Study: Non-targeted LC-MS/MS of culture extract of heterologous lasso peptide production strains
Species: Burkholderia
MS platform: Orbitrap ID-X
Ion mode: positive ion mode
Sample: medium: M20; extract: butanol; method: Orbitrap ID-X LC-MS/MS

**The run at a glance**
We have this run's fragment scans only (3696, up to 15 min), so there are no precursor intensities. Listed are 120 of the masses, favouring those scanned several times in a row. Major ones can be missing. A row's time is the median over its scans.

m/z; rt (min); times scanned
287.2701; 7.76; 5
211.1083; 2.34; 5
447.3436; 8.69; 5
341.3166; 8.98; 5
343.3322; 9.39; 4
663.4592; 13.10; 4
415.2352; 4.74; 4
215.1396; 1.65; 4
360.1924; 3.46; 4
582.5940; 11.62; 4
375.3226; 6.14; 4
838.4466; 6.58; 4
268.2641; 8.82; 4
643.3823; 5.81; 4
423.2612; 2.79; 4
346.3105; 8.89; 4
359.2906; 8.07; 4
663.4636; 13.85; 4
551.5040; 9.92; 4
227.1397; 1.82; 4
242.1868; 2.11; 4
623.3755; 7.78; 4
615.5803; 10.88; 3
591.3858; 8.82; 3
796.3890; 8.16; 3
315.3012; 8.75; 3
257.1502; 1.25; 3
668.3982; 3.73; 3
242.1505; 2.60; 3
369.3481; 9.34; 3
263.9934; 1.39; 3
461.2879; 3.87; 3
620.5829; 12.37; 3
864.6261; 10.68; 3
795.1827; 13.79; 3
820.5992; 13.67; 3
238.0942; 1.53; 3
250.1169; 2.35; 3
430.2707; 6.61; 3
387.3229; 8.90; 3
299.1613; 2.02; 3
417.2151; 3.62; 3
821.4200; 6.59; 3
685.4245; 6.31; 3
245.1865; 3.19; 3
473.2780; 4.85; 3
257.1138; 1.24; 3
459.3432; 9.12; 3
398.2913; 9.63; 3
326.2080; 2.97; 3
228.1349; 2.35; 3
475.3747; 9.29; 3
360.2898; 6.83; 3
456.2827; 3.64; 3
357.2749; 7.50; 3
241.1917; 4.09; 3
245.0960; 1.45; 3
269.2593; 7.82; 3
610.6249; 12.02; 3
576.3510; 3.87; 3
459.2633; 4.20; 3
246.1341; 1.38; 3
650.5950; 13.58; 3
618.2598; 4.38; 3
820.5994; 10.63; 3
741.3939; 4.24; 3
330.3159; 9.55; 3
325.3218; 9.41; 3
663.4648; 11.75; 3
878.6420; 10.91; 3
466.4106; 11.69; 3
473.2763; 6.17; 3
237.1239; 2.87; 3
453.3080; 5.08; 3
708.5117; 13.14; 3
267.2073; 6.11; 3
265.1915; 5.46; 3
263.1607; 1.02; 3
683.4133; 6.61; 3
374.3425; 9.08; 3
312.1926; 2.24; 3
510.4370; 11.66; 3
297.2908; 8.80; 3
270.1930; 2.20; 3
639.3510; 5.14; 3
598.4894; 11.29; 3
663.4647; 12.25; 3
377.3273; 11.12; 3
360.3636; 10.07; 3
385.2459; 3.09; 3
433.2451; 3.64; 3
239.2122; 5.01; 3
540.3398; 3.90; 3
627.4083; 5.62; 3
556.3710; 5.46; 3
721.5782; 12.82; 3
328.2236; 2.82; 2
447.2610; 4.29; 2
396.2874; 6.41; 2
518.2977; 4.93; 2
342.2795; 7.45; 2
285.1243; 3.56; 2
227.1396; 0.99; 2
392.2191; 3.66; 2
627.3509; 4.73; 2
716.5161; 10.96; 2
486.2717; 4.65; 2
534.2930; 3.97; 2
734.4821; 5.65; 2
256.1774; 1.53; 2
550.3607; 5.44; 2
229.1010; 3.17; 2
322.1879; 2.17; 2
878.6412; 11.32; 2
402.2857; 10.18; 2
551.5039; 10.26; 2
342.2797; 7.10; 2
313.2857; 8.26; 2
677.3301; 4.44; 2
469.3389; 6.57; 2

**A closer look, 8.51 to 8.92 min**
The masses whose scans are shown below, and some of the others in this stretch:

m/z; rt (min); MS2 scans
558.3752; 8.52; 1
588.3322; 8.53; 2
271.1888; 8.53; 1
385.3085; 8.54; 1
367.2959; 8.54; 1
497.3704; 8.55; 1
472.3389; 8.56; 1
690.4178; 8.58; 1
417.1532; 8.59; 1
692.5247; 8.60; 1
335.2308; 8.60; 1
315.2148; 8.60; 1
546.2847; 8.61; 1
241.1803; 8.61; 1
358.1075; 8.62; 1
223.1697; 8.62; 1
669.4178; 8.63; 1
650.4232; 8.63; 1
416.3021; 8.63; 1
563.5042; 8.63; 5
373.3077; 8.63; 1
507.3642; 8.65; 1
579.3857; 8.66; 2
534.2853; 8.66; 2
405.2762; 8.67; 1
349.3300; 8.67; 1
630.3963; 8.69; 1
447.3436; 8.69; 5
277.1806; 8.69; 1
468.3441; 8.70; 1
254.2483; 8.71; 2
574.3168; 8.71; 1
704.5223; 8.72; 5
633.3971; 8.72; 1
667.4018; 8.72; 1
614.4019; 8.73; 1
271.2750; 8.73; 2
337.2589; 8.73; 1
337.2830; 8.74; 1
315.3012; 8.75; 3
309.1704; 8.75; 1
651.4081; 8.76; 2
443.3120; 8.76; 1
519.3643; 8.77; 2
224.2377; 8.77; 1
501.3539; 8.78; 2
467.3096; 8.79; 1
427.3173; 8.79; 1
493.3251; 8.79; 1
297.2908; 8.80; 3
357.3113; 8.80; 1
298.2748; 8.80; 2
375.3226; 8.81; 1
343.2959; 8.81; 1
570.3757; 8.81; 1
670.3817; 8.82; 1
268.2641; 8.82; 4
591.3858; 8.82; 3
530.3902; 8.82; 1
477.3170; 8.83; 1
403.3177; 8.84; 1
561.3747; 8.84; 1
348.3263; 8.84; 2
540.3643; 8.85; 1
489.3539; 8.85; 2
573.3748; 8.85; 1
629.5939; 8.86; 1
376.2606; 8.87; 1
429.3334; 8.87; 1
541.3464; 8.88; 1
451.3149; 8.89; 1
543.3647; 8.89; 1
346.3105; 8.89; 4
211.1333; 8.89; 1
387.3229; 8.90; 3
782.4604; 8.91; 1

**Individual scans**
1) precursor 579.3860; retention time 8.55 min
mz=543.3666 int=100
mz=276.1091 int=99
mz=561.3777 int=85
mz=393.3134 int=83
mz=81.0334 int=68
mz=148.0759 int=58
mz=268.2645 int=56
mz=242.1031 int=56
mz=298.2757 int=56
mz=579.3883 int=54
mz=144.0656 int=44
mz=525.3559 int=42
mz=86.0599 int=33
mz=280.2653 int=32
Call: Fragments with one fitting formula: 144.0656 C6H10NO3+, 86.0599 C4H8NO+, 81.0334 C5H5O+. Formula: undetermined. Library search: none.

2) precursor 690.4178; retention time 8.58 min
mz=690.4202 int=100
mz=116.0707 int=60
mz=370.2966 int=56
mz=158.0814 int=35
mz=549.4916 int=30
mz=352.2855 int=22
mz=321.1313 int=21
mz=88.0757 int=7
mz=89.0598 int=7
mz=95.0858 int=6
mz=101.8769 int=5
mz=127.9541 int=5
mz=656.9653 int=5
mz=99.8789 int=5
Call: Fragments with one fitting formula: 158.0814 C7H12NO3+, 116.0707 C5H10NO2+, 95.0858 C7H11+, 89.0598 C4H9O2+, 88.0757 C4H10NO+. Formula: undetermined. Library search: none.

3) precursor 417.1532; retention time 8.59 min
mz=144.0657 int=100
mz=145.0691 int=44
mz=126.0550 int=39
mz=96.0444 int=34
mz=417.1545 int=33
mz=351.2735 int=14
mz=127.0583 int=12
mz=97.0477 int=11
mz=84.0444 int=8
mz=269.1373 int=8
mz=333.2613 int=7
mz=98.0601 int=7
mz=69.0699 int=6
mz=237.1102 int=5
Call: Fragments with one fitting formula: 144.0657 C6H10NO3+, 126.0550 C6H8NO2+, 98.0601 C5H8NO+, 96.0444 C5H6NO+, 84.0444 C4H6NO+, 69.0699 C5H9+. Formula: undetermined. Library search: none.

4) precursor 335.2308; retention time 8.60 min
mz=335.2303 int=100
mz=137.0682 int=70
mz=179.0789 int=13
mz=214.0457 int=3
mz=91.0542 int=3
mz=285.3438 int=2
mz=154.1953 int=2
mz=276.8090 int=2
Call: Ion formula probably C17H32N2NaO3+. (p = 0.83).
Candidates for C17H32N2O3 [M+Na]+, with the chance of each: CCCCCCCCCC1=NCCN1CCOCCC(=O)O 0.14 | something else 0.86
Peak formulas, by exact mass: 91.0542 = C7H7+ | 137.0682 = C5H10N2NaO+ | 179.0789 = C7H12N2NaO2+ | 335.2303 = C17H32N2NaO3+ precursor

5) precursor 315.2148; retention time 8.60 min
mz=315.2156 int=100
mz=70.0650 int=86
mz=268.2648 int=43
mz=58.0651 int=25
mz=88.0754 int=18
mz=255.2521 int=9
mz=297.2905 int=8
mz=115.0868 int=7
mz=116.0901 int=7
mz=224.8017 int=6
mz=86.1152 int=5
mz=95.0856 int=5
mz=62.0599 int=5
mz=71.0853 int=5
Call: Fragments with one fitting formula: 115.0868 C5H11N2O+, 95.0856 C7H11+, 88.0754 C4H10NO+, 71.0853 C5H11+, 70.0650 C4H8N+, 62.0599 C2H8NO+, 58.0651 C3H8N+. Commonly read as 70.0650 (proline immonium), though other structures fit. Formula: undetermined. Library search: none.

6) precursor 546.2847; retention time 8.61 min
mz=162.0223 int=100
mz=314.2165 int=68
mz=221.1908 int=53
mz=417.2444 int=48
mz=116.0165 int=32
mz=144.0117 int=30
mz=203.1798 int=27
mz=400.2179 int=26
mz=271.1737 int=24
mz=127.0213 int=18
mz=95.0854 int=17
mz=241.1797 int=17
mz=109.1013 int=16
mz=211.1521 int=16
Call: Fragments with one fitting formula: 109.1013 C8H13+, 95.0854 C7H11+. Formula: undetermined. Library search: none.

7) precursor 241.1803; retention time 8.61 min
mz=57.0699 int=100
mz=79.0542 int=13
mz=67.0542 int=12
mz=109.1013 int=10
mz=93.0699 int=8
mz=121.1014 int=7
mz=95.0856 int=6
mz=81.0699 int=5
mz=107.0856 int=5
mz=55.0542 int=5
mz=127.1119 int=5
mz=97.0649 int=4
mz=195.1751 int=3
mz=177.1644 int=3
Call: The ion is C14H25O3+. (p = 1.00).
Peak formulas, by exact mass: 55.0542 = C4H7+ | 57.0699 = C4H9+ | 67.0542 = C5H7+ | 79.0542 = C6H7+ | 81.0699 = C6H9+ | 93.0699 = C7H9+ | 95.0856 = C7H11+ | 107.0856 = C8H11+ | 109.1013 = C8H13+ | 121.1014 = C9H13+ | 127.1119 = C8H15O+

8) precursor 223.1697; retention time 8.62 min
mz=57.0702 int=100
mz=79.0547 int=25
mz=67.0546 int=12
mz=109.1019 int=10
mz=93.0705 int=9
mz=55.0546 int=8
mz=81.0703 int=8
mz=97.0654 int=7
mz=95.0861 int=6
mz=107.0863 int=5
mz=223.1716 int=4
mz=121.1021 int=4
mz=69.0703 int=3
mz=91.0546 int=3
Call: The ion is C14H23O2+. (p = 1.00).
Peak formulas, by exact mass: 55.0546 = C4H7+ | 57.0702 = C4H9+ | 67.0546 = C5H7+ | 79.0547 = C6H7+ | 81.0703 = C6H9+ | 93.0705 = C7H9+ | 95.0861 = C7H11+ | 97.0654 = C6H9O+ | 107.0863 = C8H11+ | 109.1019 = C8H13+ | 223.1716 = C14H23O2+ precursor

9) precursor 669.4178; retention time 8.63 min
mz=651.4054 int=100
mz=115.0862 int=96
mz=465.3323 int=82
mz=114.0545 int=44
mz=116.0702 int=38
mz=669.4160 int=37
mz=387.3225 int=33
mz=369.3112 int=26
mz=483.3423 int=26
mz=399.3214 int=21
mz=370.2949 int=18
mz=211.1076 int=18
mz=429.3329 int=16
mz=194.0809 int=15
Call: Neutral losses: H2O to 651.4054. Fragments with one fitting formula: 116.0702 C5H10NO2+, 115.0862 C5H11N2O+, 114.0545 C5H8NO2+. Formula: undetermined. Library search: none.

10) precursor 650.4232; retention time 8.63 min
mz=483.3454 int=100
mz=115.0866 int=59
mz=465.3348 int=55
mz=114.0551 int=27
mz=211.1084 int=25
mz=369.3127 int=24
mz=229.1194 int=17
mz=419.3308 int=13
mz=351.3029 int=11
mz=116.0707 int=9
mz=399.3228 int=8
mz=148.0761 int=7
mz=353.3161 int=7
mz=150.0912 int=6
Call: Fragments with one fitting formula: 116.0707 C5H10NO2+, 115.0866 C5H11N2O+, 114.0551 C5H8NO2+. Formula: undetermined. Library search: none.

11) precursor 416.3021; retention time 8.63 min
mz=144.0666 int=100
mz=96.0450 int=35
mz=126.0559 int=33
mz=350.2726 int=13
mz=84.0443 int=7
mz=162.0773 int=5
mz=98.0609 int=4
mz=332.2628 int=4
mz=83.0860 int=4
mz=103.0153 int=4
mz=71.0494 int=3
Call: Fragments with one fitting formula: 96.0450 C5H6NO+, 84.0443 C4H6NO+. Formula: undetermined. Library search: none.

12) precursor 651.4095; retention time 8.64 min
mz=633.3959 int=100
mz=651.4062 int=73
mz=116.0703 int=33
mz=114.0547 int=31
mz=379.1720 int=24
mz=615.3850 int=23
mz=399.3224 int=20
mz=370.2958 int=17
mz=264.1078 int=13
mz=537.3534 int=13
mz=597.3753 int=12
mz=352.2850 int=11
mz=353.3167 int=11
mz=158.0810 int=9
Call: Neutral losses: H2O to 633.3959, 2 H2O to 615.3850, 3 H2O to 597.3753. Fragments with one fitting formula: 116.0703 C5H10NO2+, 114.0547 C5H8NO2+. Candidate ion formulas, none certain: C31H59N2O12+ 0.25. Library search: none.

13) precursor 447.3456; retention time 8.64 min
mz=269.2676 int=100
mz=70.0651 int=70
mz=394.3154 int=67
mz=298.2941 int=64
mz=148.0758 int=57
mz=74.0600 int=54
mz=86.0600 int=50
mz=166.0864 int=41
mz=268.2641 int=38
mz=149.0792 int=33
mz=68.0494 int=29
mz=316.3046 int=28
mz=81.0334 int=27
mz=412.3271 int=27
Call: Ion C23H47N2O6+, likely [M+H]+ of C23H46N2O6; structure open. A better scan would help confirm this. (p = 0.83).
Peak formulas, by exact mass: 68.0494 = C4H6N+ | 70.0651 = C4H8N+ | 74.0600 = C3H8NO+ | 81.0334 = C5H5O+ | 86.0600 = C4H8NO+ | 148.0758 = C9H10NO+ | 166.0864 = C9H12NO2+ | 268.2641 = C17H34NO+ | 394.3154 = C20H44NO6+

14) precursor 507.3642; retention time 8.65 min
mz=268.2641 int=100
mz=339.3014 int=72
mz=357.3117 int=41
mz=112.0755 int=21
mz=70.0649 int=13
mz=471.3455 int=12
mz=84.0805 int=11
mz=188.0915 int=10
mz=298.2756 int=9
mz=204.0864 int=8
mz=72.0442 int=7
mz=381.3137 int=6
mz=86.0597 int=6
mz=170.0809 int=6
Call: Candidate ion formulas, none certain: C25H51N2O8+ 0.55. The first would be C25H50N2O8 as [M+H]+. Under C25H51N2O8+: fragment formulas: 357.3117 C20H41N2O3+, 339.3014 C20H39N2O2+, 268.2641 C17H34NO+, 204.0864 C8H14NO5+, 188.0915 C8H14NO4+, 170.0809 C8H12NO3+, 112.0755 C6H10NO+, 86.0597 C4H8NO+, 84.0805 C5H10N+, 72.0442 C3H6NO+, 70.0649 C4H8N+. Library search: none.

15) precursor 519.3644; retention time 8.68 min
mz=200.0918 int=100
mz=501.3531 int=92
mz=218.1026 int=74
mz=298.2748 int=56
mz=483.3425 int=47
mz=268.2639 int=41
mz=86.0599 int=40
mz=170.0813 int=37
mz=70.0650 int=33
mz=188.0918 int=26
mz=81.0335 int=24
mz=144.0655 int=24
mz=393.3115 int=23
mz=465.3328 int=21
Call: Ion C26H51N2O8+, likely [M+H]+ of C26H50N2O8; structure open. A better scan would help confirm this. (p = 0.79).
Peak formulas, by exact mass: 70.0650 = C4H8N+ | 81.0335 = C5H5O+ | 86.0599 = C4H8NO+ | 144.0655 = C6H10NO3+ | 170.0813 = C8H12NO3+ | 188.0918 = C8H14NO4+ | 200.0918 = C9H14NO4+ | 218.1026 = C9H16NO5+ | 268.2639 = C17H34NO+ | 298.2748 = C18H36NO2+ | 393.3115 = C23H41N2O3+ | 465.3328 = C26H45N2O5+ | 483.3425 = C26H47N2O6+ | 501.3531 = C26H49N2O7+

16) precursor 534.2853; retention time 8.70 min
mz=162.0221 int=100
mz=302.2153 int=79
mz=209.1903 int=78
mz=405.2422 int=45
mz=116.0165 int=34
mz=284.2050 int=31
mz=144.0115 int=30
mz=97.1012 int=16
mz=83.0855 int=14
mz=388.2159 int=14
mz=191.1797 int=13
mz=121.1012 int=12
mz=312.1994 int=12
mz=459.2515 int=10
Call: Ion C24H44N3O8S+, likely [M+H]+ of C24H43N3O8S; structure open. (p = 0.98).
Candidates for C24H43N3O8S [M+H]+, with the chance of each: CCCCCCCCCCCC(CC(=O)O)SCC(NC(=O)CCC(N)C(=O)O)C(=O)NCC(=O)O (in silico) 0.13 | CCCCCCCCCCC(O)C(CC=O)SCC(NC(=O)CCC(N)C(=O)O)C(=O)NCC(=O)O 0.06 | something else 0.81
Peak formulas, by exact mass: 83.0855 = C6H11+ | 97.1012 = C7H13+ | 116.0165 = C4H6NOS+ | 121.1012 = C9H13+ | 144.0115 = C5H6NO2S+ | 162.0221 = C5H8NO3S+ | 191.1797 = C14H23+ | 209.1903 = C14H25O+ | 284.2050 = C16H30NOS+ | 302.2153 = C16H32NO2S+ | 312.1994 = C17H30NO2S+ | 388.2159 = C19H34NO5S+ | 405.2422 = C19H37N2O5S+ | 459.2515 = C22H39N2O6S+

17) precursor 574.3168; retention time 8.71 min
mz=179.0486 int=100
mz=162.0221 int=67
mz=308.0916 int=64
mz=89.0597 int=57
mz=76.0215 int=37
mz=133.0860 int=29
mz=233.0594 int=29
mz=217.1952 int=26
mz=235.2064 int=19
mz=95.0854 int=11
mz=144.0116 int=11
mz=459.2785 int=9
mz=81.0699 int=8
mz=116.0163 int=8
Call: Fragments with one fitting formula: 133.0860 C6H13O3+, 95.0854 C7H11+, 89.0597 C4H9O2+, 81.0699 C6H9+. Commonly read as 133.0860 (polyethylene glycol unit), 89.0597 (polyethylene glycol unit), though other structures fit. Candidate ion formulas, none certain: C27H48N3O8S+ 0.45. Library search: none. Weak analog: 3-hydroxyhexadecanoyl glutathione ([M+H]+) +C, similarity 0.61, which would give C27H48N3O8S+.

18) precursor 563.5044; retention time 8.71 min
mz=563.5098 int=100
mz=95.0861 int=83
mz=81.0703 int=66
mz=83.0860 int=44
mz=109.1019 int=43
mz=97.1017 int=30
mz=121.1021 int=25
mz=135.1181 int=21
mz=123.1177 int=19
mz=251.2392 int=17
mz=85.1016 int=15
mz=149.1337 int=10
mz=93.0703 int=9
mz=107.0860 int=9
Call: Candidate ion formulas, none certain: C36H67O4+ 0.81. Under C36H67O4+: fragment formulas: 123.1177 C9H15+, 121.1021 C9H13+, 109.1019 C8H13+, 107.0860 C8H11+, 97.1017 C7H13+, 95.0861 C7H11+, 93.0703 C7H9+, 85.1016 C6H13+, 83.0860 C6H11+, 81.0703 C6H9+. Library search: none.

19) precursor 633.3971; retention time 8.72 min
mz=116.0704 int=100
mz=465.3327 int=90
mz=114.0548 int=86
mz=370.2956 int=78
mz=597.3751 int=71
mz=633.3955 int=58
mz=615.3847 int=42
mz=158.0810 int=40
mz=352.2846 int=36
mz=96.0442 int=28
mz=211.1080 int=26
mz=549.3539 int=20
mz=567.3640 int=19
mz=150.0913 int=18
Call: Neutral losses: H2O to 615.3847, 2 H2O to 597.3751. Candidate ion formulas, none certain: C31H57N2O11+ 0.56. The first would be C31H56N2O11 as [M+H]+. Under C31H57N2O11+: assigned product ions: 615.3847 C31H55N2O10+, 597.3751 C31H53N2O9+, 567.3640 C30H51N2O8+, 549.3539 C30H49N2O7+, 465.3327 C26H45N2O5+, 370.2956 C21H40NO4+, 352.2846 C21H38NO3+, 211.1080 C10H15N2O3+, 158.0810 C7H12NO3+, 150.0913 C9H12NO+, 116.0704 C5H10NO2+, 114.0548 C5H8NO2+, 96.0442 C5H6NO+. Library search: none.

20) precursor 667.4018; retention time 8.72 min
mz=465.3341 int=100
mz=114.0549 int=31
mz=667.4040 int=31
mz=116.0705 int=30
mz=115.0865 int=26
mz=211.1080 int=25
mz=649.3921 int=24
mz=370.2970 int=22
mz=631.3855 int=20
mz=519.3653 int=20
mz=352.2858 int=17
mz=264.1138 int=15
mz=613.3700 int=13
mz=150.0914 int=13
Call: Neutral losses: H2O to 649.3921, 3 H2O to 613.3700. Fragments with one fitting formula: 150.0914 C9H12NO+, 116.0705 C5H10NO2+, 115.0865 C5H11N2O+, 114.0549 C5H8NO2+. Candidate ion formulas, none certain: C35H61N2O6P2+ 0.09. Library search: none.

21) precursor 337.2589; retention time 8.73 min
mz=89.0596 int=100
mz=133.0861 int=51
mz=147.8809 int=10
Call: Ion C17H37O6+, likely [M+H]+ of C17H36O6; structure open. (p = 0.72). Likely class: Organooxygen compounds.
Candidates for C17H36O6 [M+H]+, with the chance of each: CCCCOCCOCCOCOCCOCCOCCCC 0.15 | CC(C)OCCOCCOCCOCCOCCOC(C)(C)C 0.07 | CCCCC(CC)OCCOCCOCCOCCOCCO 0.05 | 2-[2-[2-[2-(2-heptoxyethoxy)ethoxy]ethoxy]ethoxy]ethanol, CCCCCCCOCCOCCOCCOCCOCCO 0.04 | something else 0.69
Peak formulas, by exact mass: 89.0596 = C4H9O2+ | 133.0861 = C6H13O3+

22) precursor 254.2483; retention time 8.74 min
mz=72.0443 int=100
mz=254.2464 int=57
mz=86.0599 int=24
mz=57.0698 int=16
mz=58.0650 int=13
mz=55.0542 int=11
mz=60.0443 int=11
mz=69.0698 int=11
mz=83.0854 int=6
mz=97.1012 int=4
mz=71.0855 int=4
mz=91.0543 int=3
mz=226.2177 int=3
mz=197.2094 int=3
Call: Ion C16H32NO+, likely [M+H]+ of C16H31NO; structure open. (p = 0.72).
Peak formulas, by exact mass: 55.0542 = C4H7+ | 57.0698 = C4H9+ | 58.0650 = C3H8N+ | 60.0443 = C2H6NO+ | 69.0698 = C5H9+ | 72.0443 = C3H6NO+ | 83.0854 = C6H11+ | 86.0599 = C4H8NO+ | 254.2464 = C16H32NO+ precursor

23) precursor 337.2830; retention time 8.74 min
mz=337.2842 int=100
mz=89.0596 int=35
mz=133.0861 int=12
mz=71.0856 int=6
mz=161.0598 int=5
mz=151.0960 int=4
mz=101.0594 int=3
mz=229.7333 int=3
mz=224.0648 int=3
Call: The ion is C18H38N2NaO2+. This ion alone may not settle the call. (p = 0.95).
Peak formulas, by exact mass: 71.0856 = C5H11+ | 101.0594 = C5H9O2+ | 337.2842 = C18H38N2NaO2+ precursor

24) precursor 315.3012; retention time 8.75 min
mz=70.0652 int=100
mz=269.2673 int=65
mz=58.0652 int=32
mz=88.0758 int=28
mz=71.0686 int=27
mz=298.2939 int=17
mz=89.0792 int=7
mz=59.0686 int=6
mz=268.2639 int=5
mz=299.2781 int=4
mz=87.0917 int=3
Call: Ion C18H39N2O2+, likely [M+H]+ of C18H38N2O2; structure open. (p = 0.72).
Peak formulas, by exact mass: 58.0652 = C3H8N+ | 70.0652 = C4H8N+ | 88.0758 = C4H10NO+ | 268.2639 = C17H34NO+

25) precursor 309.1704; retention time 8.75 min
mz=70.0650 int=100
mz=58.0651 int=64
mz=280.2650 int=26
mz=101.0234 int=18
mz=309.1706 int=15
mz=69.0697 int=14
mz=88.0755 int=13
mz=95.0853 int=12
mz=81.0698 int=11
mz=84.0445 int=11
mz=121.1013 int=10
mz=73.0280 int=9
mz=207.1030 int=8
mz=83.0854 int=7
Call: Fragments with one fitting formula: 121.1013 C9H13+, 101.0234 C4H5O3+, 95.0853 C7H11+, 88.0755 C4H10NO+, 84.0445 C4H6NO+, 83.0854 C6H11+, 81.0698 C6H9+, 73.0280 C3H5O2+, 70.0650 C4H8N+, 69.0697 C5H9+, 58.0651 C3H8N+. Commonly read as 70.0650 (proline immonium), though other structures fit. Formula: undetermined. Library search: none.

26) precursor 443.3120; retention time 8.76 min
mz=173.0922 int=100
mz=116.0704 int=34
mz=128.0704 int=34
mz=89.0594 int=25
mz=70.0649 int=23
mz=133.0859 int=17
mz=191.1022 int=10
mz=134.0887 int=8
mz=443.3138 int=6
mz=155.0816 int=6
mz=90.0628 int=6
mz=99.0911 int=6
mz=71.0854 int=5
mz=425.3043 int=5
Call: Ion C23H43N2O6+, likely [M+H]+ of C23H42N2O6; structure open. (p = 0.96). Likely class: Carboxylic acids and derivatives.
Peak formulas, by exact mass: 70.0649 = C4H8N+ | 71.0854 = C5H11+ | 99.0911 = C5H11N2+ | 116.0704 = C5H10NO2+ | 128.0704 = C6H10NO2+ | 155.0816 = C7H11N2O2+ | 173.0922 = C7H13N2O3+ | 191.1022 = C7H15N2O4+ | 443.3138 = C23H43N2O6+ precursor

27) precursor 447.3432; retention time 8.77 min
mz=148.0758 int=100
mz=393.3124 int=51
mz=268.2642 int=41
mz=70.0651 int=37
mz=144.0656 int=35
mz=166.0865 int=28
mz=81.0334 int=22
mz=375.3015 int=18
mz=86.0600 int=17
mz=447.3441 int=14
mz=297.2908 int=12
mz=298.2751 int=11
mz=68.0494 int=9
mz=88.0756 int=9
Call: Ion C23H47N2O6+, likely [M+H]+ of C23H46N2O6; structure open. (p = 0.96).
Peak formulas, by exact mass: 68.0494 = C4H6N+ | 70.0651 = C4H8N+ | 81.0334 = C5H5O+ | 86.0600 = C4H8NO+ | 88.0756 = C4H10NO+ | 144.0656 = C6H10NO3+ | 148.0758 = C9H10NO+ | 166.0865 = C9H12NO2+ | 268.2642 = C17H34NO+ | 297.2908 = C18H37N2O+ | 298.2751 = C18H36NO2+ | 375.3015 = C23H39N2O2+ | 393.3124 = C23H41N2O3+ | 447.3441 = C23H47N2O6+ precursor

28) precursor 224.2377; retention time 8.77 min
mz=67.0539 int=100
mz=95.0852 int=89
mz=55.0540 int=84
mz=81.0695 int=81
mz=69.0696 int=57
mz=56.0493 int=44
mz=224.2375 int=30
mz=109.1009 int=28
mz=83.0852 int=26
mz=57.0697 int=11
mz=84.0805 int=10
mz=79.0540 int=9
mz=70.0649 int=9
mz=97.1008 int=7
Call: The ion is C15H30N+. (p = 1.00).
Peak formulas, by exact mass: 55.0540 = C4H7+ | 56.0493 = C3H6N+ | 57.0697 = C4H9+ | 67.0539 = C5H7+ | 69.0696 = C5H9+ | 70.0649 = C4H8N+ | 79.0540 = C6H7+ | 81.0695 = C6H9+ | 83.0852 = C6H11+ | 84.0805 = C5H10N+ | 95.0852 = C7H11+ | 97.1008 = C7H13+ | 109.1009 = C8H13+ | 224.2375 = C15H30N+ precursor

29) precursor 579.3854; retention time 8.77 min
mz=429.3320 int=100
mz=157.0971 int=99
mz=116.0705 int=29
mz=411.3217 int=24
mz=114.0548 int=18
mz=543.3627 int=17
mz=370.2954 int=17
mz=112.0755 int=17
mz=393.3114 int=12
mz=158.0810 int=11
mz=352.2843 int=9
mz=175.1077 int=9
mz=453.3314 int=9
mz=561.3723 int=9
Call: Neutral losses: 2 H2O to 543.3627. Fragments with one fitting formula: 157.0971 C7H13N2O2+, 116.0705 C5H10NO2+, 114.0548 C5H8NO2+. Candidate ion formulas, none certain: C28H55N2O10+ 0.47. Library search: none.

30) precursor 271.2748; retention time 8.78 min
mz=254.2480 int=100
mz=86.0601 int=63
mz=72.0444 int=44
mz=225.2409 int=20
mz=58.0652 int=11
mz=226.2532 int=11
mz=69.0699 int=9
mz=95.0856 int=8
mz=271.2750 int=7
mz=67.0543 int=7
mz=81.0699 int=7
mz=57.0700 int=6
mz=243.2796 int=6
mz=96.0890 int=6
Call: Comes out with scan 22, and the two masses fit one molecule, C16H31NO, as [M+H]+ there and [M+NH4]+ here. That would make the ion C16H35N2O+.
Peak formulas, by exact mass: 57.0700 = C4H9+ | 58.0652 = C3H8N+ | 67.0543 = C5H7+ | 69.0699 = C5H9+ | 72.0444 = C3H6NO+ | 81.0699 = C6H9+ | 86.0601 = C4H8NO+ | 95.0856 = C7H11+ | 226.2532 = C15H32N+ | 243.2796 = C15H35N2+ | 254.2480 = C16H32NO+ | 271.2750 = C16H35N2O+ precursor

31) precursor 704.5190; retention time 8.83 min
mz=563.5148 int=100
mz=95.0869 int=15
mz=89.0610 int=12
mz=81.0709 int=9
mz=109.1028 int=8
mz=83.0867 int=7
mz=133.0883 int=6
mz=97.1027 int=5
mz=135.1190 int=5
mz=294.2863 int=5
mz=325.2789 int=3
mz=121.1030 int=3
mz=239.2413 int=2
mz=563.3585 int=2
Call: The ion is C38H75NO8P+. (p = 0.91).
Peak formulas, by exact mass: 563.5148 = C33H72O4P+

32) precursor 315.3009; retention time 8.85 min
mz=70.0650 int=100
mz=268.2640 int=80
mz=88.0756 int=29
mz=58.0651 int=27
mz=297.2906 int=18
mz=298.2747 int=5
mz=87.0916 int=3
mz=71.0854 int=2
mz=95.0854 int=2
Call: The ion is C18H39N2O2+. (p = 1.00).
Peak formulas, by exact mass: 58.0651 = C3H8N+ | 70.0650 = C4H8N+ | 88.0756 = C4H10NO+ | 268.2640 = C17H34NO+ | 297.2906 = C18H37N2O+ | 298.2747 = C18H36NO2+

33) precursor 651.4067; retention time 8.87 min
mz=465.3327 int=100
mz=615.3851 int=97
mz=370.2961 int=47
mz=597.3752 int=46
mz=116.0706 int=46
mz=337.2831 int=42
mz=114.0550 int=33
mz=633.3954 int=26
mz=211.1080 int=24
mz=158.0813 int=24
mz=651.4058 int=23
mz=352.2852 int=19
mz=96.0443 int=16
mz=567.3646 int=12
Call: Neutral losses: H2O to 633.3954, 2 H2O to 615.3851, 3 H2O to 597.3752. Fragments with one fitting formula: 158.0813 C7H12NO3+, 116.0706 C5H10NO2+, 114.0550 C5H8NO2+, 96.0443 C5H6NO+. Formula: undetermined. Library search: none.

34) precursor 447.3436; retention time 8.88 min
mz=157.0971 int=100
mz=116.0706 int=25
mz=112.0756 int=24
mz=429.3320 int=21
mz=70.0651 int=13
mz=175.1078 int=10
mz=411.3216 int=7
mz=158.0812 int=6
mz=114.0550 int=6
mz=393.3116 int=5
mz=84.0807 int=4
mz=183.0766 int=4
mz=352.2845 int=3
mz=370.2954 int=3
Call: Ion C23H47N2O6+, likely [M+H]+ of C23H46N2O6; structure open. (p = 0.75). Likely class: Carboxylic acids and derivatives.
Peak formulas, by exact mass: 70.0651 = C4H8N+ | 112.0756 = C6H10NO+ | 114.0550 = C5H8NO2+ | 116.0706 = C5H10NO2+ | 157.0971 = C7H13N2O2+ | 158.0812 = C7H12NO3+ | 175.1078 = C7H15N2O3+ | 393.3116 = C23H41N2O3+ | 411.3216 = C23H43N2O4+ | 429.3320 = C23H45N2O5+

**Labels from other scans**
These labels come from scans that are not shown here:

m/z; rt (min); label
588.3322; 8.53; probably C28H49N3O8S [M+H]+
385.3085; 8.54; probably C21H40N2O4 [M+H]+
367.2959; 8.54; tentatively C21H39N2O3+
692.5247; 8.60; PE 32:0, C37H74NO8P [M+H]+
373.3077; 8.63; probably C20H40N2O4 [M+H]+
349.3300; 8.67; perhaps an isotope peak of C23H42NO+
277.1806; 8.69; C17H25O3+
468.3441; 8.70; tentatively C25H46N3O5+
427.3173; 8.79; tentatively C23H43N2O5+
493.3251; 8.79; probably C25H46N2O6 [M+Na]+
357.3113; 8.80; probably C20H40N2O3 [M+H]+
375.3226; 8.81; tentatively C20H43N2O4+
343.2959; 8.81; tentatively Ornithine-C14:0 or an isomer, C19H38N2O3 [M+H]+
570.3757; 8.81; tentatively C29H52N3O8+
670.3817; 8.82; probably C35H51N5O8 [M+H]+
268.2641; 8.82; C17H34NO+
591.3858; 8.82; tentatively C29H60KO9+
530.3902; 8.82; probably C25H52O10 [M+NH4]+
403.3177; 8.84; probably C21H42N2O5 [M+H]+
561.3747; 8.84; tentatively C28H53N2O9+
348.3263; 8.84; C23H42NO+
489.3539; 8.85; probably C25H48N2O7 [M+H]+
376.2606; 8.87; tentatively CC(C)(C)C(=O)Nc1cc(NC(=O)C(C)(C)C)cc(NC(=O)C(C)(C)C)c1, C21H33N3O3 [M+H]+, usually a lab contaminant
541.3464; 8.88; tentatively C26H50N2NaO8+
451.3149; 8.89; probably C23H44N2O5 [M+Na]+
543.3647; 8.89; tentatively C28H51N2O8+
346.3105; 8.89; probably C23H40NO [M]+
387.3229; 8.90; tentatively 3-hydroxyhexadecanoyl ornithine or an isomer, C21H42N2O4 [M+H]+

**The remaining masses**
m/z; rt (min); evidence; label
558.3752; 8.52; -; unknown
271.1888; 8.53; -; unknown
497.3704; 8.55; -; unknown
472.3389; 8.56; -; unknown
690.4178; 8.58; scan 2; unknown
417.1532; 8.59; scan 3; unknown
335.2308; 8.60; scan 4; tentatively C17H32N2NaO3+
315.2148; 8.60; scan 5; unknown
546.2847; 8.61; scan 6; unknown
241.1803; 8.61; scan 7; C14H25O3+
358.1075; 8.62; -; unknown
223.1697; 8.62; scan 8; C14H23O2+
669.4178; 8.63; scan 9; unknown
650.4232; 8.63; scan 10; unknown
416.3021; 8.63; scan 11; unknown
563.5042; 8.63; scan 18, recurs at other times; unknown (perhaps background, or a peak's tail)
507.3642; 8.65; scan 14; unknown
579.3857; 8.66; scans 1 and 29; unknown
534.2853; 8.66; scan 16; probably C24H43N3O8S [M+H]+
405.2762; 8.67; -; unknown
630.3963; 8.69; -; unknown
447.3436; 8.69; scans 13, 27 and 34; probably C23H46N2O6 [M+H]+
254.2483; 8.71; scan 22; probably C16H31NO [M+H]+
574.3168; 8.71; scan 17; unknown
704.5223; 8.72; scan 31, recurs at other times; C38H75NO8P+ (perhaps background, or a peak's tail)
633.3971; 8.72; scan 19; unknown
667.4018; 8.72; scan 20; unknown
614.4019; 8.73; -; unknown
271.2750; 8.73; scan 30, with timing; probably [M+NH4]+ of the molecule that gives 254.2483 (C16H31NO)
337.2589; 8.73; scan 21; probably C17H36O6 [M+H]+
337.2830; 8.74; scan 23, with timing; probably [M+Na]+ of the molecule that gives 315.3012 (C18H38N2O2)
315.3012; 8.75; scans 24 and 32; probably C18H38N2O2 [M+H]+
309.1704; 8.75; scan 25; unknown
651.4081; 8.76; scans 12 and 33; unknown
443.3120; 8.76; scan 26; probably C23H42N2O6 [M+H]+
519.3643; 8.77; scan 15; probably C26H50N2O8 [M+H]+
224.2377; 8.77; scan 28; C15H30N+
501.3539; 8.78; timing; probably [M+H-H2O]+ of the molecule that gives 519.3643 (C26H50N2O8)
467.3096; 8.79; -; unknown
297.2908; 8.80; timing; probably [M+H-H2O]+ of the molecule that gives 315.3012 (C18H38N2O2)
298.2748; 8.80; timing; probably [M+H-NH3]+ of the molecule that gives 315.3012 (C18H38N2O2)
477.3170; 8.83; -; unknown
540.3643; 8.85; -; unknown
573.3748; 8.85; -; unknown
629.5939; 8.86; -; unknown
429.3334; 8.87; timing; probably [M+H]+ of the molecule that gives 451.3149 (C23H44N2O5)
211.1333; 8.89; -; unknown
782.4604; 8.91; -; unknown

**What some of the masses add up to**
- At 8.71 min, 2 masses probably come from one molecule, C16H31NO: 254.2483 [M+H]+ and 271.2750 [M+NH4]+.
- At 8.75 min, 4 masses probably come from one molecule, C18H38N2O2: 315.3012 [M+H]+, 337.2830 [M+Na]+, 297.2908 [M+H-H2O]+ and 298.2748 [M+H-NH3]+.
- At 8.77 min, 2 masses probably come from one molecule, C26H50N2O8: 519.3643 [M+H]+ and 501.3539 [M+H-H2O]+.
- At 8.89 min, 2 masses probably come from one molecule, C23H44N2O5: 451.3149 [M+Na]+ and 429.3334 [M+H]+.